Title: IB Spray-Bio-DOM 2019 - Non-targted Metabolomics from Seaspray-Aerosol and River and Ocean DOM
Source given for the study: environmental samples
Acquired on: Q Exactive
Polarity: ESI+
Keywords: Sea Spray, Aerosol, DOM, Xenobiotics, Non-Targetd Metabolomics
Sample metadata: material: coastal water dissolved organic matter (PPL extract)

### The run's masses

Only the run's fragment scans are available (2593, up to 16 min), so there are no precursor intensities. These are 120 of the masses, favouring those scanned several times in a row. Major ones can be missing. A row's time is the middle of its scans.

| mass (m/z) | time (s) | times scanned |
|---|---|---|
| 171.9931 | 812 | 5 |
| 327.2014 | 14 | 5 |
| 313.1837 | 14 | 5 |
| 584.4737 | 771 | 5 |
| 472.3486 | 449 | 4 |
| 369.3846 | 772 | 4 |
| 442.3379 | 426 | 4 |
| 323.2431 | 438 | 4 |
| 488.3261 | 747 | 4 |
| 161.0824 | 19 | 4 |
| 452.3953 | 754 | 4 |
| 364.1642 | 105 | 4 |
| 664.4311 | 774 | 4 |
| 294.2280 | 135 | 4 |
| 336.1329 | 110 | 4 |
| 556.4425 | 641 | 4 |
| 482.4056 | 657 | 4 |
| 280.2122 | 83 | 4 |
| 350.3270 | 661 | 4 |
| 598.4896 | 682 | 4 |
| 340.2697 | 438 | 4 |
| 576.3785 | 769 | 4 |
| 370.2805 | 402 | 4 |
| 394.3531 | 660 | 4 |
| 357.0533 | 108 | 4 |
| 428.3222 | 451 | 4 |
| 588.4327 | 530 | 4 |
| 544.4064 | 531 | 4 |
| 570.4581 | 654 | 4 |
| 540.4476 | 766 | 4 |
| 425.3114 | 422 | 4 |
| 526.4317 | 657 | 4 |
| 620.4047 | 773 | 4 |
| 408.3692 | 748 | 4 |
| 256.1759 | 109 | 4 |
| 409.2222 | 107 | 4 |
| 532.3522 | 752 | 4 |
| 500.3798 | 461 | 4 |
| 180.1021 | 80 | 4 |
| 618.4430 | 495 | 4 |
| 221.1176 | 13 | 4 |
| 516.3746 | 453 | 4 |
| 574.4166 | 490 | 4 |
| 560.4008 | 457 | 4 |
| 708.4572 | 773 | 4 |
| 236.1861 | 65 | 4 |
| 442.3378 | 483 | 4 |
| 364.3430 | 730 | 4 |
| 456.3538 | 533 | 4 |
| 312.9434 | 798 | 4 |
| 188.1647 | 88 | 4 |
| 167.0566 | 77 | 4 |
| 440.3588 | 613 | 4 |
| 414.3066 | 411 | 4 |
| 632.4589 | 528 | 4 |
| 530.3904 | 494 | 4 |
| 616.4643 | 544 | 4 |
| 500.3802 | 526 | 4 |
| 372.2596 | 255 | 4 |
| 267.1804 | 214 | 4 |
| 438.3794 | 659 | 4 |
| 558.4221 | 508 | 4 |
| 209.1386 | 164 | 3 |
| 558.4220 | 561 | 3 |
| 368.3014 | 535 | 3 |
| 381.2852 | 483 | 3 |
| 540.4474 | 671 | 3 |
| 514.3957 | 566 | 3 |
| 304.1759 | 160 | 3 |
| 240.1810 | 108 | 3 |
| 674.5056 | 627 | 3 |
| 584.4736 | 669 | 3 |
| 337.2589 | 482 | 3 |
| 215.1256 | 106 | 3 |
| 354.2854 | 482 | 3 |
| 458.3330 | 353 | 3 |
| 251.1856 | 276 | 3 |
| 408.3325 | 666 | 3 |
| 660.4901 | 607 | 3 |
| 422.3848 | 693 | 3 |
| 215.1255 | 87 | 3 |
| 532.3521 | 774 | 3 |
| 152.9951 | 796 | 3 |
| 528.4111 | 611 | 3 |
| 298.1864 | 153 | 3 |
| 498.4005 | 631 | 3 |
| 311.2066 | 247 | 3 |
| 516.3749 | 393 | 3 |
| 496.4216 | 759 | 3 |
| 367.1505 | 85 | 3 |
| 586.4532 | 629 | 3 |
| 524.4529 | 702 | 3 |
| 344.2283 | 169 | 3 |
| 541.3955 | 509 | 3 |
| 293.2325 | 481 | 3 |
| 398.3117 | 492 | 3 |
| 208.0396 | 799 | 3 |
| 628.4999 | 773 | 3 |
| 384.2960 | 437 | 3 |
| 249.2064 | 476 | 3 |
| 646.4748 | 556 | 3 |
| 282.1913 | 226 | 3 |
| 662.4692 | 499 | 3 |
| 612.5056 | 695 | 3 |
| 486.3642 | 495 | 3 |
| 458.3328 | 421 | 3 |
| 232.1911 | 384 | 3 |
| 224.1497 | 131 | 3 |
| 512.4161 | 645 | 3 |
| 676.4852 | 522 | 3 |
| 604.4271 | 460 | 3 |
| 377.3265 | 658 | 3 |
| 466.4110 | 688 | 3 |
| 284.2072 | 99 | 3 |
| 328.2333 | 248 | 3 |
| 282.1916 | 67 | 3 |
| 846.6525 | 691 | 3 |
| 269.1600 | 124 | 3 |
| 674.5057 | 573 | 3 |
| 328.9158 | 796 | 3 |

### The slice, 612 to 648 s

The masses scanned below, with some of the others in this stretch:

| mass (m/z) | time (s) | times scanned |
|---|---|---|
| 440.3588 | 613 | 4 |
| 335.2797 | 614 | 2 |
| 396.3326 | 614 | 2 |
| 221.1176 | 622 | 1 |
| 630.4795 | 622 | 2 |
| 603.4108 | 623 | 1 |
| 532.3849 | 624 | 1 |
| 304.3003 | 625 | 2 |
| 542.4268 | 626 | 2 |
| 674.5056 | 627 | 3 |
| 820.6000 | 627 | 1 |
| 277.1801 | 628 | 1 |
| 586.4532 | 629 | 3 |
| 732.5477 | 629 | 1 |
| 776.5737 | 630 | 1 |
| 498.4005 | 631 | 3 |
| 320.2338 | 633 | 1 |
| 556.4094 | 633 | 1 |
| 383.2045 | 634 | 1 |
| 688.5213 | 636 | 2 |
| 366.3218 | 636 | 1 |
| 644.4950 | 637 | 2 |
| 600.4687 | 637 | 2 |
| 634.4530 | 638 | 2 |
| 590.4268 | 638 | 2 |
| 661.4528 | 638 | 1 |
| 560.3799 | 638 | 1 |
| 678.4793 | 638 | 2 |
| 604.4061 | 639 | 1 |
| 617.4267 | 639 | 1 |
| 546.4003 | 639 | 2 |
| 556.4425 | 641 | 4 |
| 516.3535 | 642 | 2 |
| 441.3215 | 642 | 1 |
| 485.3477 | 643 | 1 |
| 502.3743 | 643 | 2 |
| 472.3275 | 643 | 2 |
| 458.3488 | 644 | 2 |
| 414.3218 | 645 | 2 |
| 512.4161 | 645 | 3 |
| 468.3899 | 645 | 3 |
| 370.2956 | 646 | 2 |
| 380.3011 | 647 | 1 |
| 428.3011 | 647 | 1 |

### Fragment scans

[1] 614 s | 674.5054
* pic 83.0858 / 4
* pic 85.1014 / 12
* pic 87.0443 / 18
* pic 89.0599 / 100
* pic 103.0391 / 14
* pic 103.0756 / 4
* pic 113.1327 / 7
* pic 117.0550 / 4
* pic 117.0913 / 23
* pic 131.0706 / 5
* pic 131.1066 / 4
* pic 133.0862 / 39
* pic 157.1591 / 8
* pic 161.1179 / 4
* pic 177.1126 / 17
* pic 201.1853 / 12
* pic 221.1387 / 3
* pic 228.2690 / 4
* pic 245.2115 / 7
Likely formula C33H68O12 ([M+NH4]+, ion C33H72NO12+). Estimated probability 0.99.
Peak formulas, by exact mass:
  83.0858: C6H11+
  85.1014: C6H13+
  87.0443: C4H7O2+
  89.0599: C4H9O2+
  103.0391: C4H7O3+
  113.1327: C8H17+
  117.0550: C5H9O3+
  117.0913: C6H13O2+
  131.0706: C6H11O3+
  131.1066: C7H15O2+
  157.1591: C10H21O+
  161.1179: C8H17O3+
  177.1126: C8H17O4+
  201.1853: C12H25O2+
  228.2690: C15H34N+
  245.2115: C14H29O3+
Ranked candidates for C33H68O12 [M+NH4]+:
  CCCCCCCCOCCOCCOCCOCCOCCOCCOCCOCCOCCOCCOCCOC(C)C, p=0.16
  other, p=0.84

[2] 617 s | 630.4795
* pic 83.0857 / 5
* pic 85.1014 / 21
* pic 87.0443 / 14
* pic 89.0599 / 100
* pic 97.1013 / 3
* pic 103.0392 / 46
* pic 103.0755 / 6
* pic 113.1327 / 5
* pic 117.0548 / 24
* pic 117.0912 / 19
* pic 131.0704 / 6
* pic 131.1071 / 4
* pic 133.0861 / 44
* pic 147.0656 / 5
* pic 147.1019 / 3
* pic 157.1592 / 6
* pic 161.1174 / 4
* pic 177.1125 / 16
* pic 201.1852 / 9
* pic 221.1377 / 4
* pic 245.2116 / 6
Tentative composition C31H68NO11+. Estimated probability 0.78.
Peak formulas, by exact mass:
  83.0857: C6H11+
  85.1014: C6H13+
  87.0443: C4H7O2+
  89.0599: C4H9O2+
  103.0392: C4H7O3+
  103.0755: C5H11O2+
  113.1327: C8H17+
  117.0548: C5H9O3+
  117.0912: C6H13O2+
  131.0704: C6H11O3+
  147.0656: C6H11O4+
  157.1592: C10H21O+
  177.1125: C8H17O4+
  201.1852: C12H25O2+
  245.2116: C14H29O3+

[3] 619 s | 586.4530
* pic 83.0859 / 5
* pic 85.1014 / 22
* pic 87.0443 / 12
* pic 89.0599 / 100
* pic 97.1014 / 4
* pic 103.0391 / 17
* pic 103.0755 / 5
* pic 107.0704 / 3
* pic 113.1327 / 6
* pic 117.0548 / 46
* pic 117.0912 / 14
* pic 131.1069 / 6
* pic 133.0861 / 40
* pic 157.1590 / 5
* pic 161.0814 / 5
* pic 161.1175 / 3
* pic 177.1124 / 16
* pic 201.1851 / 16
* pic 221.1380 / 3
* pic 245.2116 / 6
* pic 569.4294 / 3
[M+NH4]+ of C29H60O10; a weak lead is CCCCCCCCOCCOCCOCCOCCOCCOCCOCCOCCOCCOC(C)C or something close to it. Estimated probability 0.50. Class: Organooxygen compounds.
Peak formulas, by exact mass:
  83.0859: C6H11+
  85.1014: C6H13+
  87.0443: C4H7O2+
  89.0599: C4H9O2+
  103.0391: C4H7O3+
  103.0755: C5H11O2+
  113.1327: C8H17+
  117.0548: C5H9O3+
  117.0912: C6H13O2+
  131.1069: C7H15O2+
  157.1590: C10H21O+
  161.0814: C7H13O4+
  177.1124: C8H17O4+
  201.1851: C12H25O2+
  245.2116: C14H29O3+
Ranked candidates for C29H60O10 [M+NH4]+:
  CCCCCCCCOCCOCCOCCOCCOCCOCCOCCOCCOCCOC(C)C, p=0.11
  other, p=0.89

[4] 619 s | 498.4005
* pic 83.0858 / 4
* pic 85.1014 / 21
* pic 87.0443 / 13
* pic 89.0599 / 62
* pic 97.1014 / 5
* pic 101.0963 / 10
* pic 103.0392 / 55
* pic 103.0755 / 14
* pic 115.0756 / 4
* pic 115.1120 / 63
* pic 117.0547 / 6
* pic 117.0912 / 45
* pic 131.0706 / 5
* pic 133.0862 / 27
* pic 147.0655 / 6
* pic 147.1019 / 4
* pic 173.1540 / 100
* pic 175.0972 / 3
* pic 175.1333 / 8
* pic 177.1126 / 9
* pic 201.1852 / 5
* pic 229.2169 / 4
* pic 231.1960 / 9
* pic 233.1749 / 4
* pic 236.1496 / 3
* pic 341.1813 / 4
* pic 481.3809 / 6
Likely formula C25H52O8 ([M+NH4]+, ion C25H56NO8+). Estimated probability 0.87. Class: Organooxygen compounds.
Peak formulas, by exact mass:
  83.0858: C6H11+
  85.1014: C6H13+
  87.0443: C4H7O2+
  89.0599: C4H9O2+
  97.1014: C7H13+
  101.0963: C6H13O+
  103.0392: C4H7O3+
  103.0755: C5H11O2+
  115.1120: C7H15O+
  117.0547: C5H9O3+
  117.0912: C6H13O2+
  131.0706: C6H11O3+
  147.0655: C6H11O4+
  147.1019: C7H15O3+
  173.1540: C10H21O2+
  175.1333: C9H19O3+
  177.1126: C8H17O4+
  201.1852: C12H25O2+
  231.1960: C13H27O3+
  233.1749: C12H25O4+

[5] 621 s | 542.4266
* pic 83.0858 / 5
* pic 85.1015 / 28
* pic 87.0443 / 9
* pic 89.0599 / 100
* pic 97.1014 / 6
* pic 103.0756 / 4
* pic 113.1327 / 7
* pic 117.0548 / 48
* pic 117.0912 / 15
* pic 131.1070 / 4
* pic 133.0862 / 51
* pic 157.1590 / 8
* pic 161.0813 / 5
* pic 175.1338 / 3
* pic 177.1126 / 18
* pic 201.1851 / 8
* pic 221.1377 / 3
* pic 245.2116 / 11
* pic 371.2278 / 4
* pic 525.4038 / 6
Likely formula C27H56O9 ([M+NH4]+, ion C27H60NO9+). Estimated probability 0.93.
Peak formulas, by exact mass:
  83.0858: C6H11+
  85.1015: C6H13+
  87.0443: C4H7O2+
  89.0599: C4H9O2+
  97.1014: C7H13+
  103.0756: C5H11O2+
  113.1327: C8H17+
  117.0548: C5H9O3+
  117.0912: C6H13O2+
  157.1590: C10H21O+
  161.0813: C7H13O4+
  177.1126: C8H17O4+
  201.1851: C12H25O2+
  245.2116: C14H29O3+
  371.2278: C16H35O9+

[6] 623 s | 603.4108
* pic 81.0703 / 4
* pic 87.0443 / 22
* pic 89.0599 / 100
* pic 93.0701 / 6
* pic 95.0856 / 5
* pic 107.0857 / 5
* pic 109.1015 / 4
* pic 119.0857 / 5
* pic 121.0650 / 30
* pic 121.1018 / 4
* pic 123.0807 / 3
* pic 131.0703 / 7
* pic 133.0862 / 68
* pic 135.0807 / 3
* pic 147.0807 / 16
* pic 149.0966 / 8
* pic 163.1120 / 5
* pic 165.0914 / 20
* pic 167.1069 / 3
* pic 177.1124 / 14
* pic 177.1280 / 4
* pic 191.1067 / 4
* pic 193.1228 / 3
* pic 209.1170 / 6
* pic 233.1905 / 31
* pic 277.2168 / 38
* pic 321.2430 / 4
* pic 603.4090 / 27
[M+H]+ of C32H58O10; best candidate, uncertain: Igepal CA, CC(C)(C)CC(C)(C)c1ccc(OCCOCCOCCOCCOCCOCCOCCOCCOCCO)cc1. Estimated probability 0.56.
Peak formulas, by exact mass:
  87.0443: C4H7O2+
  89.0599: C4H9O2+
  93.0701: C7H9+
  95.0856: C7H11+
  107.0857: C8H11+
  119.0857: C9H11+
  121.0650: C8H9O+
  131.0703: C6H11O3+
  147.0807: C10H11O+
  149.0966: C10H13O+
  163.1120: C11H15O+
  165.0914: C10H13O2+
  177.1124: C8H17O4+
  209.1170: C12H17O3+
  233.1905: C16H25O+
  277.2168: C18H29O2+
  603.4090: C32H59O10+ precursor
Ranked candidates for C32H58O10 [M+H]+:
  Igepal CA, CC(C)(C)CC(C)(C)c1ccc(OCCOCCOCCOCCOCCOCCOCCOCCOCCO)cc1, p=0.56
  other, p=0.44

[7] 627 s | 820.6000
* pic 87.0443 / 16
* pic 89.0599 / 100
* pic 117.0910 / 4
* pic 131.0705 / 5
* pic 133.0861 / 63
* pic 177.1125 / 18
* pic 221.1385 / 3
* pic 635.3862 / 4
Tentative composition C40H86NO15+. The call may need more than this one scan. Estimated probability 0.60.
Peak formulas, by exact mass:
  87.0443: C4H7O2+
  89.0599: C4H9O2+
  131.0705: C6H11O3+
  177.1125: C8H17O4+

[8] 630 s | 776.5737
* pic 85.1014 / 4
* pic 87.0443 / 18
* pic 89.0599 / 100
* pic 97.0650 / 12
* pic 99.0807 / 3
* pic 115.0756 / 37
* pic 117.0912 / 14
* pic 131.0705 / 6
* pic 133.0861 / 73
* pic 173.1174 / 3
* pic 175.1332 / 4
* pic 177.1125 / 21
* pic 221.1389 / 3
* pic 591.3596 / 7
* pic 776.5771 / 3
Tentative composition C38H82NO14+. Estimated probability 0.50. Class: Organooxygen compounds.
Peak formulas, by exact mass:
  85.1014: C6H13+
  87.0443: C4H7O2+
  89.0599: C4H9O2+
  97.0650: C6H9O+
  115.0756: C6H11O2+
  117.0912: C6H13O2+
  131.0705: C6H11O3+
  177.1125: C8H17O4+
  591.3596: C26H55O14+
  776.5771: C38H82NO14+ precursor
Ranked candidates for C38H78O14 [M+NH4]+:
  CCCCCCCCCCCCOCCOCCOCCOCCOCCOCCOCCOCCOCCOCCOCCOCCOCCO, p=0.42
  other, p=0.58

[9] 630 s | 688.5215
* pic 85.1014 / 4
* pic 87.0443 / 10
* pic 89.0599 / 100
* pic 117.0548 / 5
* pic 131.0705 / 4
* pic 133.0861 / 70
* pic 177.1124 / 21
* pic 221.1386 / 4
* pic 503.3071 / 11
Likely formula C34H70O12 ([M+NH4]+, ion C34H74NO12+). Estimated probability 0.89.
Peak formulas, by exact mass:
  85.1014: C6H13+
  87.0443: C4H7O2+
  89.0599: C4H9O2+
  117.0548: C5H9O3+
  177.1124: C8H17O4+
  503.3071: C22H47O12+
Ranked candidates for C34H70O12 [M+NH4]+:
  CCCCCCCCCCCCOCCOCCOCCOCCOCCOCCOCCOCCOCCOCCOCCO, p=0.36
  CCCCCCCCCCC(C)OCCOCCOCCOCCOCCOCCOCCOCCOCCOCCOCCO (in silico), p=0.04
  other, p=0.60

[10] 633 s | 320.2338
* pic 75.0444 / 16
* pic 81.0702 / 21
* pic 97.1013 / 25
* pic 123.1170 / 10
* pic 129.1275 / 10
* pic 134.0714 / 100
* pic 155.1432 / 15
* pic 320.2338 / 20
Likely formula C18H29N3O2 ([M+H]+, ion C18H30N3O2+). Estimated probability 0.70.
Peak formulas, by exact mass:
  75.0444: C3H7O2+
  81.0702: C6H9+
  97.1013: C7H13+
  123.1170: C9H15+
  129.1275: C8H17O+
  134.0714: C7H8N3+
  155.1432: C10H19O+
  320.2338: C18H30N3O2+ precursor

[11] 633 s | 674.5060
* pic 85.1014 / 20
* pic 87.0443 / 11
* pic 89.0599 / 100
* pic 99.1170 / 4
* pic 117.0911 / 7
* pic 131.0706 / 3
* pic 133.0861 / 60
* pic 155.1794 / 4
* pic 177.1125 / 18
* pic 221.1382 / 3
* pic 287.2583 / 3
[M+NH4]+ of C33H68O12; a weak lead is CCCCCCCCCCCOCCOCCOCCOCCOCCOCCOCCOCCOCCOCCOCCO or something close to it. Estimated probability 0.62. Class: Organooxygen compounds.
Peak formulas, by exact mass:
  85.1014: C6H13+
  87.0443: C4H7O2+
  89.0599: C4H9O2+
  99.1170: C7H15+
  117.0911: C6H13O2+
  155.1794: C11H23+
  177.1125: C8H17O4+

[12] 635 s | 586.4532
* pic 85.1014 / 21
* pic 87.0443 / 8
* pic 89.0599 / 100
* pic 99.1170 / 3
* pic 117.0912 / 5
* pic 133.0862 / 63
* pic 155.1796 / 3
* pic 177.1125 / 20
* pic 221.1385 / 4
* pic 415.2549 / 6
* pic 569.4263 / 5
[M+NH4]+ of C29H60O10; a weak lead is CCCCCCCCCCCOCCOCCOCCOCCOCCOCCOCCOCCOCCO or something close to it. Estimated probability 0.60. Class: Organooxygen compounds.
Peak formulas, by exact mass:
  85.1014: C6H13+
  87.0443: C4H7O2+
  89.0599: C4H9O2+
  117.0912: C6H13O2+
  177.1125: C8H17O4+
  415.2549: C18H39O10+
  569.4263: C29H61O10+ (NH3 lost)

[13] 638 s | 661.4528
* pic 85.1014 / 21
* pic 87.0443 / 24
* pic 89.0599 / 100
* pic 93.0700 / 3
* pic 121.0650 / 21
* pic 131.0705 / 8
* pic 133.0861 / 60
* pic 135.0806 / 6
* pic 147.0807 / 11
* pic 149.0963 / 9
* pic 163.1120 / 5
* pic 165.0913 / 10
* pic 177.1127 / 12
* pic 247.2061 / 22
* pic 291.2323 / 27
[M+H]+ of C35H64O11; a weak lead is CCCCCCCCCc1ccc(OCCOCCOCCOCCOCCOCCOCCOCCOCCOCCO)cc1 or something close to it. Estimated probability 0.52.
Peak formulas, by exact mass:
  85.1014: C6H13+
  87.0443: C4H7O2+
  89.0599: C4H9O2+
  121.0650: C8H9O+
  131.0705: C6H11O3+
  135.0806: C9H11O+
  147.0807: C10H11O+
  149.0963: C10H13O+
  163.1120: C11H15O+
  165.0913: C10H13O2+
  177.1127: C8H17O4+
  247.2061: C17H27O+
  291.2323: C19H31O2+
Ranked candidates for C35H64O11 [M+H]+:
  CCCCCCCCCc1ccc(OCCOCCOCCOCCOCCOCCOCCOCCOCCOCCO)cc1, p=0.28
  CC(C)C(C)CC(C)(C)c1ccc(OCCOCCOCCOCCOCCOCCOCCOCCOCCOCCO)cc1, p=0.07
  CCCCCCC(C)(C)c1ccc(OCCOCCOCCOCCOCCOCCOCCOCCOCCOCCO)cc1, p=0.03
  CCC(C)CCC(CC)c1ccc(OCCOCCOCCOCCOCCOCCOCCOCCOCCOCCO)cc1, p=0.03
  CC(C)CCCCCCc1ccc(OCCOCCOCCOCCOCCOCCOCCOCCOCCOCCO)cc1, p=0.03
  other, p=0.56

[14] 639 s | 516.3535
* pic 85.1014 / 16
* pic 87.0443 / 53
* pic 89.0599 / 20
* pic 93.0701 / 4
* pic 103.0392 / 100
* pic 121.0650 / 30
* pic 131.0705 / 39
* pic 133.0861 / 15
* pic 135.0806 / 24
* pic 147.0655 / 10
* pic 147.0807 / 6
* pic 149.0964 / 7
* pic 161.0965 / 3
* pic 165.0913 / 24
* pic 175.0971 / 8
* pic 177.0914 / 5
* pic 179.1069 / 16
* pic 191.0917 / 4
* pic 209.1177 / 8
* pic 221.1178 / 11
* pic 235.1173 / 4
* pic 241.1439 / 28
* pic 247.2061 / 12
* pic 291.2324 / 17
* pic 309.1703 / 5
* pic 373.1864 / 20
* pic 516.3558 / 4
[M+NH4]+ of C27H46O8; a weak lead is CCCCCCCCCc1ccc(OCCOCCOCCOCCOCCOCC(=O)O)cc1 or something close to it. Estimated probability 0.52.
Peak formulas, by exact mass:
  85.1014: C6H13+
  87.0443: C4H7O2+
  103.0392: C4H7O3+
  121.0650: C8H9O+
  131.0705: C6H11O3+
  135.0806: C9H11O+
  147.0655: C6H11O4+
  147.0807: C10H11O+
  149.0964: C10H13O+
  165.0913: C10H13O2+
  175.0971: C8H15O4+
  177.0914: C11H13O2+
  179.1069: C11H15O2+
  191.0917: C8H15O5+
  209.1177: C12H17O3+
  221.1178: C13H17O3+
  241.1439: C13H21O4+
  247.2061: C17H27O+
  291.2324: C19H31O2+
  373.1864: C18H29O8+
  516.3558: C27H50NO8+ precursor
Ranked candidates for C27H46O8 [M+NH4]+:
  CCCCCCCCCc1ccc(OCCOCCOCCOCCOCCOCC(=O)O)cc1, p=0.42
  CCC(C)CCC(CC)c1ccc(OCCOCCOCCOCCOCCOCC(=O)O)cc1, p=0.08
  other, p=0.50

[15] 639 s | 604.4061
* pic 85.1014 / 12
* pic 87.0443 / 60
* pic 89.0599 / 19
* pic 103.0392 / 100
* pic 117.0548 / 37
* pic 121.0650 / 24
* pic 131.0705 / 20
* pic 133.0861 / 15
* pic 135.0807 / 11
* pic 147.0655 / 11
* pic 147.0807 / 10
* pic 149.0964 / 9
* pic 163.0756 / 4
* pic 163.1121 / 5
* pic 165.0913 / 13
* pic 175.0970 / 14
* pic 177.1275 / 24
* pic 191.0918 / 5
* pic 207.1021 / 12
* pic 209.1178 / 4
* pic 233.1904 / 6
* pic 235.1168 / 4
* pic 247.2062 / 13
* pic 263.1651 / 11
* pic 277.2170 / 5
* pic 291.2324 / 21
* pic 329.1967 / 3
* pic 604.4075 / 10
[M+NH4]+ of C31H54O10; a weak lead is CCCCCCCCCc1ccc(OCCOCCOCCOCCOCCOCCOCCOCC(=O)O)cc1 or something close to it. Estimated probability 0.52.
Peak formulas, by exact mass:
  85.1014: C6H13+
  87.0443: C4H7O2+
  89.0599: C4H9O2+
  103.0392: C4H7O3+
  117.0548: C5H9O3+
  121.0650: C8H9O+
  131.0705: C6H11O3+
  135.0807: C9H11O+
  147.0655: C6H11O4+
  147.0807: C10H11O+
  149.0964: C10H13O+
  163.1121: C11H15O+
  165.0913: C10H13O2+
  175.0970: C8H15O4+
  177.1275: C12H17O+
  191.0918: C8H15O5+
  207.1021: C12H15O3+
  233.1904: C16H25O+
  247.2062: C17H27O+
  263.1651: C16H23O3+
  277.2170: C18H29O2+
  291.2324: C19H31O2+
  604.4075: C31H58NO10+ precursor
Ranked candidates for C31H54O10 [M+NH4]+:
  CCCCCCCCCc1ccc(OCCOCCOCCOCCOCCOCCOCCOCC(=O)O)cc1, p=0.39
  CCC(C)CCC(CC)c1ccc(OCCOCCOCCOCCOCCOCCOCCOCC(=O)O)cc1, p=0.05
  CCCCCCC(C)(C)c1ccc(OCCOCCOCCOCCOCCOCCOCCOCC(=O)O)cc1 (in silico), p=0.03
  other, p=0.53

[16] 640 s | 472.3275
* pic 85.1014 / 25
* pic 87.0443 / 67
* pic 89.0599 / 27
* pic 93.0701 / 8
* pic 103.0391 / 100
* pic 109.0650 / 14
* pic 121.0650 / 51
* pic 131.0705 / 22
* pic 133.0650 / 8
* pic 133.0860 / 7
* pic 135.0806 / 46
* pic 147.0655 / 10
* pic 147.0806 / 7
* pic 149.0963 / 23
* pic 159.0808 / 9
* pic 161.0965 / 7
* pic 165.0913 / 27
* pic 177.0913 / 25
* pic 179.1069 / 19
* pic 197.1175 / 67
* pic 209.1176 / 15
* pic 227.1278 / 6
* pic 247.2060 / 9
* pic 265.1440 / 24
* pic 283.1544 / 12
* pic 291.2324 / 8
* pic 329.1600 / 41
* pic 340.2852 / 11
[M+NH4]+ of C25H42O7; a weak lead is CCCCCCCCCc1ccc(OCCOCCOCCOCCOCC(=O)O)cc1 or something close to it. Estimated probability 0.52.
Peak formulas, by exact mass:
  85.1014: C6H13+
  87.0443: C4H7O2+
  93.0701: C7H9+
  103.0391: C4H7O3+
  109.0650: C7H9O+
  121.0650: C8H9O+
  131.0705: C6H11O3+
  133.0650: C9H9O+
  135.0806: C9H11O+
  147.0655: C6H11O4+
  147.0806: C10H11O+
  149.0963: C10H13O+
  159.0808: C11H11O+
  161.0965: C11H13O+
  165.0913: C10H13O2+
  177.0913: C11H13O2+
  179.1069: C11H15O2+
  197.1175: C11H17O3+
  209.1176: C12H17O3+
  227.1278: C12H19O4+
  247.2060: C17H27O+
  283.1544: C15H23O5+
  291.2324: C19H31O2+
  329.1600: C16H25O7+
  340.2852: C20H38NO3+
Ranked candidates for C25H42O7 [M+NH4]+:
  CCCCCCCCCc1ccc(OCCOCCOCCOCCOCC(=O)O)cc1, p=0.21
  CCC(C)CCC(CC)c1ccc(OCCOCCOCCOCCOCC(=O)O)cc1, p=0.09
  CCCCCCC(C)(C)c1ccc(OCCOCCOCCOCCOCC(=O)O)cc1 (in silico), p=0.05
  other, p=0.65

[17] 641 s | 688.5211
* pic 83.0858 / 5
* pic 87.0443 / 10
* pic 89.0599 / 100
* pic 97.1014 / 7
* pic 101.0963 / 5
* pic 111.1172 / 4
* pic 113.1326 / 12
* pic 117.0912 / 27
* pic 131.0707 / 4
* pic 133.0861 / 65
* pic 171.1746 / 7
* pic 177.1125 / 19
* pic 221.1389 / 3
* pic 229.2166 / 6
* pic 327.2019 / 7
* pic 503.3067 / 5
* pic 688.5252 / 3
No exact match. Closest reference: Polidocanol, CCCCCCCCCCCCOCCOCCOCCOCCOCCOCCOCCOCCOCCO ([M+NH4]+ 600.4681), shifted by +88.0524 (+C4H8O2). Ion C34H74NO12+, neutral C34H70O12. Treat the relationship as a lead only.
Peak formulas, by exact mass:
  83.0858: C6H11+
  87.0443: C4H7O2+
  89.0599: C4H9O2+
  97.1014: C7H13+
  111.1172: C8H15+
  113.1326: C8H17+
  117.0912: C6H13O2+
  131.0707: C6H11O3+
  177.1125: C8H17O4+
  221.1389: C10H21O5+
  327.2019: C14H31O8+
  503.3067: C22H47O12+
  688.5252: C34H74NO12+ precursor

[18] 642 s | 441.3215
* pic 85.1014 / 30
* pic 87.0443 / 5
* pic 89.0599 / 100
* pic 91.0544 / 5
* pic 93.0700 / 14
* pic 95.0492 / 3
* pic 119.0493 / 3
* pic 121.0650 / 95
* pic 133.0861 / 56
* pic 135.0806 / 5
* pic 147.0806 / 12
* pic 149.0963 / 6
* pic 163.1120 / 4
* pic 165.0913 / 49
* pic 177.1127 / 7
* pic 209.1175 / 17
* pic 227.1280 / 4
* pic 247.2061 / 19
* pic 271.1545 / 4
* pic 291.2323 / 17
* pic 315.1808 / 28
The ion is C25H45O6+. Estimated probability 0.99.
Peak formulas, by exact mass:
  85.1014: C6H13+
  87.0443: C4H7O2+
  91.0544: C7H7+
  93.0700: C7H9+
  121.0650: C8H9O+
  135.0806: C9H11O+
  147.0806: C10H11O+
  149.0963: C10H13O+
  165.0913: C10H13O2+
  209.1175: C12H17O3+
  247.2061: C17H27O+
  291.2323: C19H31O2+
  315.1808: C16H27O6+

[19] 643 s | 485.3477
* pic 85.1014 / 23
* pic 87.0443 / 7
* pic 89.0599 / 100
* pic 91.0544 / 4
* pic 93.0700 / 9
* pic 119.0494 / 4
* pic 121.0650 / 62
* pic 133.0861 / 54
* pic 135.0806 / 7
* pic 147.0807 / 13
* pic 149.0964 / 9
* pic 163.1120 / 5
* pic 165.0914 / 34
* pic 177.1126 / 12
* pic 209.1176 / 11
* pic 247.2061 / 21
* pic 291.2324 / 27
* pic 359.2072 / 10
The ion is C27H49O7+. Estimated probability 0.98.
Peak formulas, by exact mass:
  85.1014: C6H13+
  87.0443: C4H7O2+
  91.0544: C7H7+
  93.0700: C7H9+
  121.0650: C8H9O+
  135.0806: C9H11O+
  147.0807: C10H11O+
  149.0964: C10H13O+
  163.1120: C11H15O+
  165.0914: C10H13O2+
  209.1176: C12H17O3+
  247.2061: C17H27O+
  291.2324: C19H31O2+
  359.2072: C18H31O7+

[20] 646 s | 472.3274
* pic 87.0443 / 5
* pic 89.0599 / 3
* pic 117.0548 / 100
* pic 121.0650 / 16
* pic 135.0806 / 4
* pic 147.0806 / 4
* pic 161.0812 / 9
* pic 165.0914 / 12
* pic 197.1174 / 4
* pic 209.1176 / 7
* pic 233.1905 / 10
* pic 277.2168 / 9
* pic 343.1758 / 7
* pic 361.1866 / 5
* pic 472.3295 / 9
Likely formula C25H42O7 ([M+NH4]+, ion C25H46NO7+). Estimated probability 0.98.
Peak formulas, by exact mass:
  87.0443: C4H7O2+
  117.0548: C5H9O3+
  121.0650: C8H9O+
  147.0806: C10H11O+
  161.0812: C7H13O4+
  165.0914: C10H13O2+
  197.1174: C11H17O3+
  209.1176: C12H17O3+
  233.1905: C16H25O+
  277.2168: C18H29O2+
  343.1758: C17H27O7+
  472.3295: C25H46NO7+ precursor
Ranked candidates for C25H42O7 [M+NH4]+:
  COC(=O)COCCOCCOCCOCCOc1ccc(C(C)(C)CC(C)(C)C)cc1 (in silico), p=0.21
  CCCCCCCCc1ccc(OCCOCCOCCOCCOCC(=O)OC)cc1, p=0.04
  other, p=0.75

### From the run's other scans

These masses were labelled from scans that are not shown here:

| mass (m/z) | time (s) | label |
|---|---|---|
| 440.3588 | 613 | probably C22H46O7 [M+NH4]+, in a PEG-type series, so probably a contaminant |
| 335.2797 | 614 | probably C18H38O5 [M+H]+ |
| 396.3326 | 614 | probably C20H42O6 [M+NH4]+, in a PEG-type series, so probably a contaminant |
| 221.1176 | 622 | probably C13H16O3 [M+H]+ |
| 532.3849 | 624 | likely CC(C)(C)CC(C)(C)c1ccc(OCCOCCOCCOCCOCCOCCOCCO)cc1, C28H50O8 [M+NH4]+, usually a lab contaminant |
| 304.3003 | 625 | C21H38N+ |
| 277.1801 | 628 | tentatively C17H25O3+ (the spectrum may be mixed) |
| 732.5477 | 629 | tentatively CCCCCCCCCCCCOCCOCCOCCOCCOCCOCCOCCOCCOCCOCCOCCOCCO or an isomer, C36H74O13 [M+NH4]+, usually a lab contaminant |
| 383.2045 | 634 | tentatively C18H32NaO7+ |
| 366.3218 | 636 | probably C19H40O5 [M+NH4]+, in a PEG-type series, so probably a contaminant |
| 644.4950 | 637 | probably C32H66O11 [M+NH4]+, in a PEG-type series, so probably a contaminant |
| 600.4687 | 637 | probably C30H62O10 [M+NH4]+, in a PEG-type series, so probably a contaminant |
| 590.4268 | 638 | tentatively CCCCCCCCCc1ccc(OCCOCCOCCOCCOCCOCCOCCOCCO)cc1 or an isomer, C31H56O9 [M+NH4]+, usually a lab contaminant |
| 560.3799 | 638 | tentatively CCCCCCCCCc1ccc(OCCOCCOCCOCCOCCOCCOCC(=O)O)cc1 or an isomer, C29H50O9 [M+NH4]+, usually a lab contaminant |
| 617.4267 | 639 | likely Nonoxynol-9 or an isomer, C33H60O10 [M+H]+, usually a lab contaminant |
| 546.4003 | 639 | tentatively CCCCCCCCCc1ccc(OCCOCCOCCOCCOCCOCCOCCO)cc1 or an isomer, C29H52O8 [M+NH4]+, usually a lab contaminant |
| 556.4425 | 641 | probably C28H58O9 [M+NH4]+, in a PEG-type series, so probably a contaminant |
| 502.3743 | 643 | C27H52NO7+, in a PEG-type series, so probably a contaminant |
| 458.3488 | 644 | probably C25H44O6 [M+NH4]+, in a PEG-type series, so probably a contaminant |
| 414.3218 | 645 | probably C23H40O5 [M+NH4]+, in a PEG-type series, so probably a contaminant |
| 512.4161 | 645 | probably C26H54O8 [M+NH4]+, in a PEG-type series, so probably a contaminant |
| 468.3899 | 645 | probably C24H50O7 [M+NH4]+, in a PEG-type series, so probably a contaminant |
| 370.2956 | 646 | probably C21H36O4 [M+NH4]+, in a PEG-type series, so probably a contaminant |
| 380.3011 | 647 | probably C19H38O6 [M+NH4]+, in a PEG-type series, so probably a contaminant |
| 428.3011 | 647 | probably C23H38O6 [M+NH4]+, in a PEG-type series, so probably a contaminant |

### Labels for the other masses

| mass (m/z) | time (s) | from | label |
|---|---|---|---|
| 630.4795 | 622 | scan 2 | tentatively C31H68NO11+, in a PEG-type series, so probably a contaminant |
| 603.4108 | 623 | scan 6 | tentatively Igepal CA, C32H58O10 [M+H]+, usually a lab contaminant |
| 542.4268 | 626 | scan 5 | probably C27H56O9 [M+NH4]+, in a PEG-type series, so probably a contaminant |
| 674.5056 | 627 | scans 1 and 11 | tentatively CCCCCCCCCCCOCCOCCOCCOCCOCCOCCOCCOCCOCCOCCOCCO or an isomer, C33H68O12 [M+NH4]+, usually a lab contaminant |
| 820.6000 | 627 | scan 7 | tentatively C40H86NO15+, in a PEG-type series, so probably a contaminant |
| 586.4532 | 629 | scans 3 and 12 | tentatively CCCCCCCCOCCOCCOCCOCCOCCOCCOCCOCCOCCOC(C)C or an isomer, C29H60O10 [M+NH4]+, usually a lab contaminant |
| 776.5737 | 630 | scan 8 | tentatively C38H82NO14+, in a PEG-type series, so probably a contaminant |
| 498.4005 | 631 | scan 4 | probably C25H52O8 [M+NH4]+, in a PEG-type series, so probably a contaminant |
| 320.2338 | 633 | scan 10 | probably C18H29N3O2 [M+H]+ |
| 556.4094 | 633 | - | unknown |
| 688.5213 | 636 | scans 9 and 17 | probably C34H70O12 [M+NH4]+, in a PEG-type series, so probably a contaminant |
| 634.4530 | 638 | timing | probably [M+NH4]+ of the molecule that gives 617.4267 (likely Nonoxynol-9 or an isomer), usually a lab contaminant |
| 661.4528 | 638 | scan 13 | tentatively CCCCCCCCCc1ccc(OCCOCCOCCOCCOCCOCCOCCOCCOCCOCCO)cc1 or an isomer, C35H64O11 [M+H]+, usually a lab contaminant |
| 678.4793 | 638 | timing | probably [M+NH4]+ of the molecule that gives 661.4528 (C35H64O11), usually a lab contaminant |
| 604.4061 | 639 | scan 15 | tentatively CCCCCCCCCc1ccc(OCCOCCOCCOCCOCCOCCOCCOCC(=O)O)cc1 or an isomer, C31H54O10 [M+NH4]+, usually a lab contaminant |
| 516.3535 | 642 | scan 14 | tentatively CCCCCCCCCc1ccc(OCCOCCOCCOCCOCCOCC(=O)O)cc1 or an isomer, C27H46O8 [M+NH4]+, usually a lab contaminant |
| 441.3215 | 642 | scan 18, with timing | probably [M+H]+ of the molecule that gives 458.3488 (C25H44O6), in a PEG-type series, so probably a contaminant |
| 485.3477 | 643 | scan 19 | C27H49O7+, in a PEG-type series, so probably a contaminant |
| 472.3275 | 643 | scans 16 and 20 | tentatively CCCCCCCCCc1ccc(OCCOCCOCCOCCOCC(=O)O)cc1 or an isomer, C25H42O7 [M+NH4]+, usually a lab contaminant |

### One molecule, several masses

- At 638 s, 2 masses probably come from one molecule, tentatively CCCCCCCCCc1ccc(OCCOCCOCCOCCOCCOCCOCCOCCOCCOCCO)cc1 or an isomer (C35H64O11), usually a lab contaminant: 661.4528 [M+H]+ and 678.4793 [M+NH4]+.
- At 639 s, 2 masses probably come from one molecule, likely Nonoxynol-9 or an isomer (C33H60O10), usually a lab contaminant: 617.4267 [M+H]+ and 634.4530 [M+NH4]+.
- At 644 s, 2 masses probably come from one molecule, C25H44O6, in a PEG-type series, so probably a contaminant: 458.3488 [M+NH4]+ and 441.3215 [M+H]+.